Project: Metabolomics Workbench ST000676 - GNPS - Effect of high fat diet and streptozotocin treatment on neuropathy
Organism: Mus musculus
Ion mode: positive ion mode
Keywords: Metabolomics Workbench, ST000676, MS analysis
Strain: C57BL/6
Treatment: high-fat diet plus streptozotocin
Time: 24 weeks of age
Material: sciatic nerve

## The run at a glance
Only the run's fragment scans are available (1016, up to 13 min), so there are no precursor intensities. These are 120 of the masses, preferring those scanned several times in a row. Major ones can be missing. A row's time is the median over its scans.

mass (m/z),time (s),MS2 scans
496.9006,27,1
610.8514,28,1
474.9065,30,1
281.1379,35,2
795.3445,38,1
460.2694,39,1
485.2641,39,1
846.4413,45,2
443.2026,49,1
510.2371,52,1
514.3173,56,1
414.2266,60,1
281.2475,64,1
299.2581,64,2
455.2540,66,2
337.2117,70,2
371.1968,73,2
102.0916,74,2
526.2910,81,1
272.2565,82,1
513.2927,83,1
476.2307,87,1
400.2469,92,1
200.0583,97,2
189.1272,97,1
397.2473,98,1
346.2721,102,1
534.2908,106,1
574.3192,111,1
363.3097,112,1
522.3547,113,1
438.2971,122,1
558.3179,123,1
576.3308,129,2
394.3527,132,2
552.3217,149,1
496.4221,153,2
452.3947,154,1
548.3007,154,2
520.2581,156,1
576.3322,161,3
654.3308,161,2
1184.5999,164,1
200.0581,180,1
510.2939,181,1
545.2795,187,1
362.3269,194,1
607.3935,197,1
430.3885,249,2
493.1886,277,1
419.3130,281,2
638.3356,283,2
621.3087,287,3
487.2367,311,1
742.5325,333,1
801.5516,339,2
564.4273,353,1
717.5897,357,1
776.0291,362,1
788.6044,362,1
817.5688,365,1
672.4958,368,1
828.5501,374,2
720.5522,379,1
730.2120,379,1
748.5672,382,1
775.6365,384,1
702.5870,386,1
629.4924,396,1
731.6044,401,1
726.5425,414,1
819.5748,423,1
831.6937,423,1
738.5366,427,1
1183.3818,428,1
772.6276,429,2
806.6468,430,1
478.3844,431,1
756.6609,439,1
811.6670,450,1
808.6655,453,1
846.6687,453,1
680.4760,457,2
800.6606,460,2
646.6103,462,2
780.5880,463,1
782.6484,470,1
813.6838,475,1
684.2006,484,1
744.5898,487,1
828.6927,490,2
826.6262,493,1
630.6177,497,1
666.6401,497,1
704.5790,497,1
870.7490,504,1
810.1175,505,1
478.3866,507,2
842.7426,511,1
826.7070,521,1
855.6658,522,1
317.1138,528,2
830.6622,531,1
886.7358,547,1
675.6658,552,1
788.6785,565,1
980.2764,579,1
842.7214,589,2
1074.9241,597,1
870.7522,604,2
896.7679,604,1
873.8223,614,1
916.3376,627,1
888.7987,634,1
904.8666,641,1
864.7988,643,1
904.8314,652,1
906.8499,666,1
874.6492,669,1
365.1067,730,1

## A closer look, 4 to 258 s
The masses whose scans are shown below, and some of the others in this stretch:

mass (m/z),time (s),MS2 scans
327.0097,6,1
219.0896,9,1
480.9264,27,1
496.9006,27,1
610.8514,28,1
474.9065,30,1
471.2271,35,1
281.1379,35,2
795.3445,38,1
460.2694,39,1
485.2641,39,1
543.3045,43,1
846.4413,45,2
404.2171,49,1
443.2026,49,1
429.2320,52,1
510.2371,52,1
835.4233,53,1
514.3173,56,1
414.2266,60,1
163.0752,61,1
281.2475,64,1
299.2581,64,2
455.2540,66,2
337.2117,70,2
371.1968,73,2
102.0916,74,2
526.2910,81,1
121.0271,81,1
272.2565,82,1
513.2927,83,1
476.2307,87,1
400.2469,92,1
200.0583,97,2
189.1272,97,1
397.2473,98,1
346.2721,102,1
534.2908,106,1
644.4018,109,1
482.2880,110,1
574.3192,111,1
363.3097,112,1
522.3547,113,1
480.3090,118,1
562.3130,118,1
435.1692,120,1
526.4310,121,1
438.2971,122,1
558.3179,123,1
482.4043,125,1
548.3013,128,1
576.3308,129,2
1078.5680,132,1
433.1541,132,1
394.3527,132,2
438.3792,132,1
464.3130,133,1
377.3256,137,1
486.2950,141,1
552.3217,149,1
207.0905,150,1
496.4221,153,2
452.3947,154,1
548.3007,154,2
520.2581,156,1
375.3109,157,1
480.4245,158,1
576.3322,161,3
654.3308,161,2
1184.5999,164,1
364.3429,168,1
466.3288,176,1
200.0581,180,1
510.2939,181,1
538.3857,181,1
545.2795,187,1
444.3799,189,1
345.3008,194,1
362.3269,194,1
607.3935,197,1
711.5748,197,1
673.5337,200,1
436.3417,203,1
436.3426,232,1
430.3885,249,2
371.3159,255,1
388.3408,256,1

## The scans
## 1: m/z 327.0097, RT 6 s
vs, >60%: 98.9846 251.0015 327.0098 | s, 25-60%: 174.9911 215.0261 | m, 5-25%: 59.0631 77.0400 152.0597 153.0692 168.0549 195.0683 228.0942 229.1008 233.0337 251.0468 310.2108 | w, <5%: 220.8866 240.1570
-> Best ion formula, uncertain: C9H19Cl3O4P+. A better scan would help confirm this.

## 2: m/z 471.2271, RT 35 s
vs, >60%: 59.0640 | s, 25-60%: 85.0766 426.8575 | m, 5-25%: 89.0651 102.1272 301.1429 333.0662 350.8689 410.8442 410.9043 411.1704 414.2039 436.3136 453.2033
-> Fragments with one fitting formula: 102.1272 C6H16N+, 85.0766 C4H9N2+.

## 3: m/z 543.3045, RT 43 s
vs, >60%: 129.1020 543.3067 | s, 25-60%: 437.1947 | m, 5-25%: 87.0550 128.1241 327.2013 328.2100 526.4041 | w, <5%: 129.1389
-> Fragments with one fitting formula: 129.1389 C7H17N2+, 87.0550 C3H7N2O+.

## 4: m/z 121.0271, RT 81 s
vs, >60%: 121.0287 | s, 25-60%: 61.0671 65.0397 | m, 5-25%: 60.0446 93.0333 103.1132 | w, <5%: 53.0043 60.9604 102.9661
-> Ion C7H5O2+, likely [M+H]+ of C7H4O2; structure open.

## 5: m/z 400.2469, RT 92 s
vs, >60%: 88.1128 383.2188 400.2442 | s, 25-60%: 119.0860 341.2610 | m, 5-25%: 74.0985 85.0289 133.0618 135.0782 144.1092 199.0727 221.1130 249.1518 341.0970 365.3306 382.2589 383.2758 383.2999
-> Losses from the precursor: NH3 to 383.2188. Fragments with one fitting formula: 119.0860 C9H11+, 88.1128 C5H14N+, 85.0289 C4H5O2+.

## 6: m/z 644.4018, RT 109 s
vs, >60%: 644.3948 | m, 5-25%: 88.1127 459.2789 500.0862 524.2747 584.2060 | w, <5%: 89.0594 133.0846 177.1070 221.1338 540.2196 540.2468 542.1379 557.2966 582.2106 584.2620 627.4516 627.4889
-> Fragments with one fitting formula: 89.0594 C4H9O2+, 88.1127 C5H14N+.

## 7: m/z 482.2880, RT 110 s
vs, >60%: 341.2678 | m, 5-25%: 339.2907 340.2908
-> Composition C22H45NO8P+; not identified further. Likely class: Glycerophospholipids.
Peak assignments: 339.2907 C21H39O3+; 341.2678 C20H37O4+

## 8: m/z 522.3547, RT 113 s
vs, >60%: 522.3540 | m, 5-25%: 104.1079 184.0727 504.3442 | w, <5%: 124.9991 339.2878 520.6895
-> Level 3: LPC 18:1 | C26H52NO7P | [M+H]+. Double-bond position and branching are not determined.
Peak assignments: 124.9991 C2H6O4P+; 184.0727 C5H15NO4P+; 339.2878 C21H39O3+; 504.3442 C26H51NO6P+ loss of H2O; 522.3540 C26H53NO7P+ precursor

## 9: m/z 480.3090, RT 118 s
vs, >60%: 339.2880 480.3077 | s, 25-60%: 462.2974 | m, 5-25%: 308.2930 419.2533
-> Level 3: LPE 18:1 | C23H46NO7P | [M+H]+. Double-bond position and branching are not determined.
Peak assignments: 308.2930 C20H38NO+; 339.2880 C21H39O3+; 419.2533 C21H40O6P+ loss of C2H7NO; 462.2974 C23H45NO6P+ loss of H2O; 480.3077 C23H47NO7P+ precursor

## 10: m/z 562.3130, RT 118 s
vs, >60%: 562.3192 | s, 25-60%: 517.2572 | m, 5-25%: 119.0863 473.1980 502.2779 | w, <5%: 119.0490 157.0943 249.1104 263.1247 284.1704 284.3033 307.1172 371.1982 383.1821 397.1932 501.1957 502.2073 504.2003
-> Losses from the precursor: C2H7N to 517.2572. Fragments with one fitting formula: 119.0863 C9H11+.

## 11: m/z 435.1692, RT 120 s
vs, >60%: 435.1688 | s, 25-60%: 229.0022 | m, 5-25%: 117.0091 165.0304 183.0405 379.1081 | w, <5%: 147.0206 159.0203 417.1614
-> Ion C19H33O7P2+, likely [M+H]+ of C19H32O7P2; structure open. Likely class: Benzene and substituted derivatives.
Candidates for C19H32O7P2 [M+H]+, with the chance of each: CC(C)(C)c1ccc(OP2OCC(CO)(COP(O)O)CO2)c(C(C)(C)C)c1 (in silico): 0.20; other: 0.80
Peak assignments: 147.0206 C5H8O3P+; 159.0203 C6H8O3P+; 165.0304 C5H10O4P+; 229.0022 C5H11O6P2+; 379.1081 C15H25O7P2+ loss of C4H8; 435.1688 C19H33O7P2+ precursor

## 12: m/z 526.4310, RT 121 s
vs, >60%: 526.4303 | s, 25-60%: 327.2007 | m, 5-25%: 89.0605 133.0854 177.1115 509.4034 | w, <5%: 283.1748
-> Ion C27H60NO8+, likely [M+NH4]+ of C27H56O8; structure open. Likely class: Organooxygen compounds.
Peak assignments: 283.1748 C12H27O7+; 327.2007 C14H31O8+; 509.4034 C27H57O8+ loss of NH3; 526.4303 C27H60NO8+ precursor

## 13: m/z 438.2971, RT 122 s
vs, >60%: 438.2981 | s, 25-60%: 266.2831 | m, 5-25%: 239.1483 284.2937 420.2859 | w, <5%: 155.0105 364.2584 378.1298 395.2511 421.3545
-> Tentative: LPE O-16:1 (C21H44NO6P, [M+H]+). (ether lysophosphatidylethanolamine).
Peak assignments: 155.0105 C3H8O5P+; 266.2831 C18H36N+; 284.2937 C18H38NO+; 364.2584 C18H39NO4P+ loss of C3H6O2; 420.2859 C21H43NO5P+ loss of H2O; 438.2981 C21H45NO6P+ precursor

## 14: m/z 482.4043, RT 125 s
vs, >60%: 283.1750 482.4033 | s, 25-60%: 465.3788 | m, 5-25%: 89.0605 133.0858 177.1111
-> Ion C25H56NO7+, likely [M+NH4]+ of C25H52O7; structure open. Likely class: Organooxygen compounds.
Candidates for C25H52O7 [M+NH4]+, with the chance of each: CCCCCCCCCCCCCOCCOCCOCCOCCOCCOCCO: 0.22; CCCCCCCCCCCC(C)OCCOCCOCCOCCOCCOCCO (in silico): 0.10; other: 0.68
Peak assignments: 283.1750 C12H27O7+; 465.3788 C25H53O7+ loss of NH3; 482.4033 C25H56NO7+ precursor

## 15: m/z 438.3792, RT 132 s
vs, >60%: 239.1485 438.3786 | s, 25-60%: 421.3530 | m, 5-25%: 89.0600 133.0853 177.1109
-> Ion C23H52NO6+, likely [M+NH4]+ of C23H48O6; structure open. Likely class: Organooxygen compounds.
Candidates for C23H48O6 [M+NH4]+, with the chance of each: 2-[2-[2-[2-(2-tridecoxyethoxy)ethoxy]ethoxy]ethoxy]ethanol, CCCCCCCCCCCCCOCCOCCOCCOCCOCCO: 0.20; CCCCCCCCCCCC(C)OCCOCCOCCOCCOCCO (in silico): 0.08; CC(C)CC(C)CCCC(C)CCOCCOCCOCCOCCOCCO: 0.03; other: 0.69
Peak assignments: 239.1485 C10H23O6+; 421.3530 C23H49O6+ loss of NH3; 438.3786 C23H52NO6+ precursor

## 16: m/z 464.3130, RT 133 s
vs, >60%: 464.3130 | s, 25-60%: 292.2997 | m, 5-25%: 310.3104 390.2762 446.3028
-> Lipid LPE O-18:2 (C23H46NO6P, [M+H]+); chains and positions are not fixed.
Peak assignments: 292.2997 C20H38N+; 310.3104 C20H40NO+; 390.2762 C20H41NO4P+ loss of C3H6O2; 446.3028 C23H45NO5P+ loss of H2O; 464.3130 C23H47NO6P+ precursor

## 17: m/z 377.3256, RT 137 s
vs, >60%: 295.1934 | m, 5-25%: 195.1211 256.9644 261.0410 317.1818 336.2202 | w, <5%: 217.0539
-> Best ion formula, uncertain: C21H45O5+. A better scan would help confirm this.

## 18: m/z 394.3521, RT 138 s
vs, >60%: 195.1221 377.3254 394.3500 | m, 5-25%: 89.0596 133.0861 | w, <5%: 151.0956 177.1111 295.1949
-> Ion C21H48NO5+, likely [M+NH4]+ of C21H44O5; structure open. Likely class: Organooxygen compounds.
Candidates for C21H44O5 [M+NH4]+, with the chance of each: 2-[2-[2-(2-tridecoxyethoxy)ethoxy]ethoxy]ethanol, CCCCCCCCCCCCCOCCOCCOCCOCCO: 0.26; 2-[2-[2-[2-(11-methyldodecoxy)ethoxy]ethoxy]ethoxy]ethanol, CC(C)CCCCCCCCCCOCCOCCOCCOCCO: 0.03; other: 0.71
Peak assignments: 151.0956 C6H15O4+; 195.1221 C8H19O5+; 377.3254 C21H45O5+ loss of NH3; 394.3500 C21H48NO5+ precursor

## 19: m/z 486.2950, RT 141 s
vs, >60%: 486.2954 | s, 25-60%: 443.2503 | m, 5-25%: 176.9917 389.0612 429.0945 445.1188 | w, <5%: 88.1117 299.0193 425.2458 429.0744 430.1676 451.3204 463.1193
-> Composition C23H46NNaO6P+; not identified further. Likely class: Glycerophospholipids.
Peak assignments: 88.1117 C5H14N+; 176.9917 C3H7NaO5P+; 443.2503 C21H41NaO6P+ loss of C2H5N; 486.2954 C23H46NNaO6P+ precursor

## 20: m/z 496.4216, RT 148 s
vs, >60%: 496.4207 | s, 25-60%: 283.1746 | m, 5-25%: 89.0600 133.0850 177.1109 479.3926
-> Ion C26H58NO7+, likely [M+NH4]+ of C26H54O7; structure open. Likely class: Organooxygen compounds.
Peak assignments: 283.1746 C12H27O7+; 479.3926 C26H55O7+ loss of NH3; 496.4207 C26H58NO7+ precursor

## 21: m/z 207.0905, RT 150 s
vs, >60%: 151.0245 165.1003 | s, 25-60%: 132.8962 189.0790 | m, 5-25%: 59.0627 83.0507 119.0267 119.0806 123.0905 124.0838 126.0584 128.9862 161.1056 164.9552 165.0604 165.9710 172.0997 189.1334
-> Losses from the precursor: H2O to 189.0790. Fragments with one fitting formula: 119.0806 C4H11N2O2+.

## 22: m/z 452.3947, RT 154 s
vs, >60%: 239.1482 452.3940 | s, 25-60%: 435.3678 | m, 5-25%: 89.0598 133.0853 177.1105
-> Ion C24H54NO6+, likely [M+NH4]+ of C24H50O6; structure open. Likely class: Organooxygen compounds.
Candidates for C24H50O6 [M+NH4]+, with the chance of each: CCCCCCCCCCCCCCOCCOCCOCCOCCOCCO: 0.43; CCCCCCCCCCCCC(C)OCCOCCOCCOCCOCCO (in silico): 0.05; other: 0.52
Peak assignments: 239.1482 C10H23O6+; 435.3678 C24H51O6+ loss of NH3; 452.3940 C24H54NO6+ precursor

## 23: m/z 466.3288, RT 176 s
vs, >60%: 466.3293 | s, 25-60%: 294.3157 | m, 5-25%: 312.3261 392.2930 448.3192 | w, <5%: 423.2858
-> Ion C23H49NO6P+, likely [M+H]+ of C23H48NO6P; structure open. Likely class: Glycerophospholipids.
Peak assignments: 294.3157 C20H40N+; 312.3261 C20H42NO+; 392.2930 C20H43NO4P+ loss of C3H6O2; 423.2858 C21H44O6P+ loss of C2H5N; 448.3192 C23H47NO5P+ loss of H2O; 466.3293 C23H49NO6P+ precursor

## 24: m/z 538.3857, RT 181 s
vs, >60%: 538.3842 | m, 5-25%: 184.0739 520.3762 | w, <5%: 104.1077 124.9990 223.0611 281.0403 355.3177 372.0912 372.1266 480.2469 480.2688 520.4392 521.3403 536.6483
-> Lipid: LPC 19:0 (C27H56NO7P, [M+H]+). The spectrum gives chain length, not branching or attachment site.
Peak assignments: 104.1077 C5H14NO+; 124.9990 C2H6O4P+; 184.0739 C5H15NO4P+; 355.3177 C22H43O3+; 520.3762 C27H55NO6P+ loss of H2O; 538.3842 C27H57NO7P+ precursor

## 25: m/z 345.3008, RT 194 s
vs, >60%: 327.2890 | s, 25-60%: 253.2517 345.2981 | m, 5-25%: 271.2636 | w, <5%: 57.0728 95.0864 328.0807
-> Composition C20H41O4+; not identified further. Likely class: Glycerolipids.
Peak assignments: 253.2517 C17H33O+ loss of C3H8O3; 271.2636 C17H35O2+ loss of C3H6O2; 327.2890 C20H39O3+ loss of H2O; 345.2981 C20H41O4+ precursor

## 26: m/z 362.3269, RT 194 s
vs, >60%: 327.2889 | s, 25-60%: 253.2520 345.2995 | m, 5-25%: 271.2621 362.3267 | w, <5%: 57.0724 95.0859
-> Probably MG 17:0, C20H40O4, as [M+NH4]+.
Peak assignments: 95.0859 C7H11+; 253.2520 C17H33O+; 271.2621 C17H35O2+ loss of C3H9NO2; 327.2889 C20H39O3+ loss of H2O + NH3; 345.2995 C20H41O4+ loss of NH3; 362.3267 C20H44NO4+ precursor

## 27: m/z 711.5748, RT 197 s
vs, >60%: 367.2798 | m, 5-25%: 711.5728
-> Elutes with scan 26, and together they fit one molecule, C20H40O4, as [M+NH4]+ there and [2M+Na]+ here. So this ion is probably C40H80NaO8+.
Peak assignments: 367.2798 C20H40NaO4+; 711.5728 C40H80NaO8+ precursor

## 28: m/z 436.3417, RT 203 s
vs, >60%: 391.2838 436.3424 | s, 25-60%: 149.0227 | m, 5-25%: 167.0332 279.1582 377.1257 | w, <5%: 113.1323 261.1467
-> Ion C26H46NO4+, likely [M+NH4]+ of C26H42O4; structure open. Likely class: Benzene and substituted derivatives.
Peak assignments: 113.1323 C8H17+; 149.0227 C8H5O3+; 167.0332 C8H7O4+; 279.1582 C16H23O4+; 391.2838 C24H39O4+ loss of C2H7N; 436.3424 C26H46NO4+ precursor

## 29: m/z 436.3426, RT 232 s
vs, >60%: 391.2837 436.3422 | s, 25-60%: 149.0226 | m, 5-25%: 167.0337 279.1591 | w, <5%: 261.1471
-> Ion C26H46NO4+, likely [M+NH4]+ of C26H42O4; structure open. Likely class: Benzene and substituted derivatives.
Peak assignments: 149.0226 C8H5O3+; 167.0337 C8H7O4+; 279.1591 C16H23O4+; 391.2837 C24H39O4+ loss of C2H7N; 436.3422 C26H46NO4+ precursor

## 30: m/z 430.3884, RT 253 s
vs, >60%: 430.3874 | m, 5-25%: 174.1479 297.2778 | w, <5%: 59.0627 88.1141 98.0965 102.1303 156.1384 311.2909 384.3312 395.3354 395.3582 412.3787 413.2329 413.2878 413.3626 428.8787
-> Ion C25H52NO4+, likely [M+H]+ of C25H51NO4; structure open. Likely class: Fatty Acyls.
Candidates for C25H51NO4 [M+H]+, with the chance of each: CCCCCCCCCCCCCCCC(=O)OC(C)CN(CC(C)O)CC(C)O (in silico): 0.17; other: 0.83
Peak assignments: 98.0965 C6H12N+; 156.1384 C9H18NO+; 174.1479 C9H20NO2+; 297.2778 C19H37O2+; 412.3787 C25H50NO3+ loss of H2O; 413.3626 C25H49O4+ loss of NH3; 430.3874 C25H52NO4+ precursor

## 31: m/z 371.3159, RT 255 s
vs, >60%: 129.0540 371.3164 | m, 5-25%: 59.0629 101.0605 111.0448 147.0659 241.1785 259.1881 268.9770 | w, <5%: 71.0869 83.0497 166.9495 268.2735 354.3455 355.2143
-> [M+H]+ of C22H42O4; best candidate, uncertain: Di(2-ethylhexyl) adipate, CCCCC(CC)COC(=O)CCCCC(=O)OCC(CC)CCCC. Likely class: Fatty Acyls. A better scan would help confirm this.
Candidates for C22H42O4 [M+H]+, with the chance of each: Di(2-ethylhexyl) adipate, CCCCC(CC)COC(=O)CCCCC(=O)OCC(CC)CCCC: 0.58; bis(2,2,4-trimethylpentyl) hexanedioate, CC(C)CC(C)(C)COC(=O)CCCCC(=O)OCC(C)(C)CC(C)C: 0.03; Dioctyl adipate, CCCCCCCCOC(=O)CCCCC(=O)OCCCCCCCC: 0.03; other: 0.36
Peak assignments: 83.0497 C5H7O+; 111.0448 C6H7O2+; 129.0540 C6H9O3+; 241.1785 C14H25O3+; 259.1881 C14H27O4+; 371.3164 C22H43O4+ precursor

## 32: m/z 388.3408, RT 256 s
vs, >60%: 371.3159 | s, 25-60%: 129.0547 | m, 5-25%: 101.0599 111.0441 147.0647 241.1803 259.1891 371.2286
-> Comes out with scan 31, and the two masses fit one molecule, C22H42O4, as [M+H]+ there and [M+NH4]+ here. So this ion is probably C22H46NO4+.
Peak assignments: 101.0599 C5H9O2+; 111.0441 C6H7O2+; 129.0547 C6H9O3+; 147.0647 C6H11O4+; 259.1891 C14H27O4+; 371.3159 C22H43O4+ loss of NH3

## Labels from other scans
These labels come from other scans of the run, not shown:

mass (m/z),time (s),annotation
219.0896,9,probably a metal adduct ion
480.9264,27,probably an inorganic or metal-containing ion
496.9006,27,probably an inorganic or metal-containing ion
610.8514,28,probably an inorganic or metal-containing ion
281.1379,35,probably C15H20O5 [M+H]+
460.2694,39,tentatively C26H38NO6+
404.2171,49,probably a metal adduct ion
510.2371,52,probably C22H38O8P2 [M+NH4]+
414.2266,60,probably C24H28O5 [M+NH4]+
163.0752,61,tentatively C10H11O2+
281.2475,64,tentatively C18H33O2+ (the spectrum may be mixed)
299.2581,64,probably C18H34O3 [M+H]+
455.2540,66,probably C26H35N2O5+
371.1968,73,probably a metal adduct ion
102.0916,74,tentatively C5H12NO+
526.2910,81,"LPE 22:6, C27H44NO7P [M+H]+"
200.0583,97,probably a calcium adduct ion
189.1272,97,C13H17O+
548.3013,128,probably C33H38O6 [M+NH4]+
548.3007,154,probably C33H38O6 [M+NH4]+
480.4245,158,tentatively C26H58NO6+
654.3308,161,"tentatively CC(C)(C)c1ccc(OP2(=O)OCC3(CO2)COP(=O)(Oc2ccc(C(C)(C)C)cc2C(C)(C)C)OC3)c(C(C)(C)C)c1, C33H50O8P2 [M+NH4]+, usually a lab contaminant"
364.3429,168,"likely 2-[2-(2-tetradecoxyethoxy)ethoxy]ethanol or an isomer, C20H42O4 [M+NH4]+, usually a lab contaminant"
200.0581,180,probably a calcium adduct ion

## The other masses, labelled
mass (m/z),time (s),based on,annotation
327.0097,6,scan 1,tentatively C9H19Cl3O4P+
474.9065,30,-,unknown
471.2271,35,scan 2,unknown
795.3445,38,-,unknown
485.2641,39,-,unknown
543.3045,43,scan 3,unknown
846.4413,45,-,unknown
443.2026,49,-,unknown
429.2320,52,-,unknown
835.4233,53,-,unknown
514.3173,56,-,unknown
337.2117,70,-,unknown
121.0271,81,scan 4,probably C7H4O2 [M+H]+
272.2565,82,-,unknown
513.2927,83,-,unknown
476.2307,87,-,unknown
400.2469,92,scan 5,unknown
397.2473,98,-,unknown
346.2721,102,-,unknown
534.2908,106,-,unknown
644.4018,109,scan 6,unknown
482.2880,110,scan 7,C22H45NO8P+
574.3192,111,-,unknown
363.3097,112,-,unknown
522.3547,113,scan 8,"LPC 18:1, C26H52NO7P [M+H]+"
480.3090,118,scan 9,"LPE 18:1, C23H46NO7P [M+H]+"
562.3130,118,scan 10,unknown
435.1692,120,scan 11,probably C19H32O7P2 [M+H]+
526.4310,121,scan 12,"probably C27H56O8 [M+NH4]+, in a PEG-type series, so probably a contaminant"
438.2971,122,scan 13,"tentatively LPE O-16:1 or an isomer, C21H44NO6P [M+H]+"
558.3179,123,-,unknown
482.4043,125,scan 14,"probably C25H52O7 [M+NH4]+, in a PEG-type series, so probably a contaminant"
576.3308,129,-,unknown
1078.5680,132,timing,probably [2M+NH4]+ of the molecule that gives 548.3013 (C33H38O6)
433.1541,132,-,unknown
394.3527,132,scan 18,"probably C21H44O5 [M+NH4]+, in a PEG-type series, so probably a contaminant"
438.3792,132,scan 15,"probably C23H48O6 [M+NH4]+, in a PEG-type series, so probably a contaminant"
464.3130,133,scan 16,"LPE O-18:2, C23H46NO6P [M+H]+"
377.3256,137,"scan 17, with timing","probably [M+H]+ of the molecule that gives 394.3527 (C21H44O5), in a PEG-type series, so probably a contaminant"
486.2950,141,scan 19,C23H46NNaO6P+
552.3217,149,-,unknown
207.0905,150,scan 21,unknown
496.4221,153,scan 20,"probably C26H54O7 [M+NH4]+, in a PEG-type series, so probably a contaminant"
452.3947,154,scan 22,"probably C24H50O6 [M+NH4]+, in a PEG-type series, so probably a contaminant"
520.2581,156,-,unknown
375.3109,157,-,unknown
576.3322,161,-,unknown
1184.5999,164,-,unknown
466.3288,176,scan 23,probably C23H48NO6P [M+H]+
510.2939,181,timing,probably [M+2Na-H]+ of the molecule that gives 466.3288 (C23H48NO6P)
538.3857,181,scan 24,"LPC 19:0, C27H56NO7P [M+H]+"
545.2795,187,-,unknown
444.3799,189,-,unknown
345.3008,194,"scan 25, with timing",probably [M+H]+ of the molecule that gives 362.3269 (likely MG 17:0)
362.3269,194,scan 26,"likely MG 17:0, C20H40O4 [M+NH4]+"
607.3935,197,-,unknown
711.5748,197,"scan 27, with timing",probably [2M+Na]+ of the molecule that gives 362.3269 (likely MG 17:0)
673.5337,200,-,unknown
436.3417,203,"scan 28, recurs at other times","probably C26H42O4 [M+NH4]+ (perhaps background, or a peak's tail)"
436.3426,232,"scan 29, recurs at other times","probably C26H42O4 [M+NH4]+ (perhaps background, or a peak's tail)"
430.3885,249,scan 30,probably C25H51NO4 [M+H]+
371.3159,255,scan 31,"tentatively Di(2-ethylhexyl) adipate, C22H42O4 [M+H]+, usually a lab contaminant"
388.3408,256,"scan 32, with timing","probably [M+NH4]+ of the molecule that gives 371.3159 (tentatively Di(2-ethylhexyl) adipate), usually a lab contaminant"

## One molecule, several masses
- At 128 s, 2 masses probably come from one molecule, C33H38O6: 548.3013 [M+NH4]+ and 1078.5680 [2M+NH4]+.
- At 132 s, 2 masses probably come from one molecule, C21H44O5, in a PEG-type series, so probably a contaminant: 394.3527 [M+NH4]+ and 377.3256 [M+H]+.
- At 176 s, 2 masses probably come from one molecule, C23H48NO6P: 466.3288 [M+H]+ and 510.2939 [M+2Na-H]+.
- At 194 s, 3 masses probably come from one molecule, likely MG 17:0 (C20H40O4): 362.3269 [M+NH4]+, 345.3008 [M+H]+ and 711.5748 [2M+Na]+.
- At 255 s, 2 masses probably come from one molecule, tentatively Di(2-ethylhexyl) adipate (C22H42O4), usually a lab contaminant: 371.3159 [M+H]+ and 388.3408 [M+NH4]+.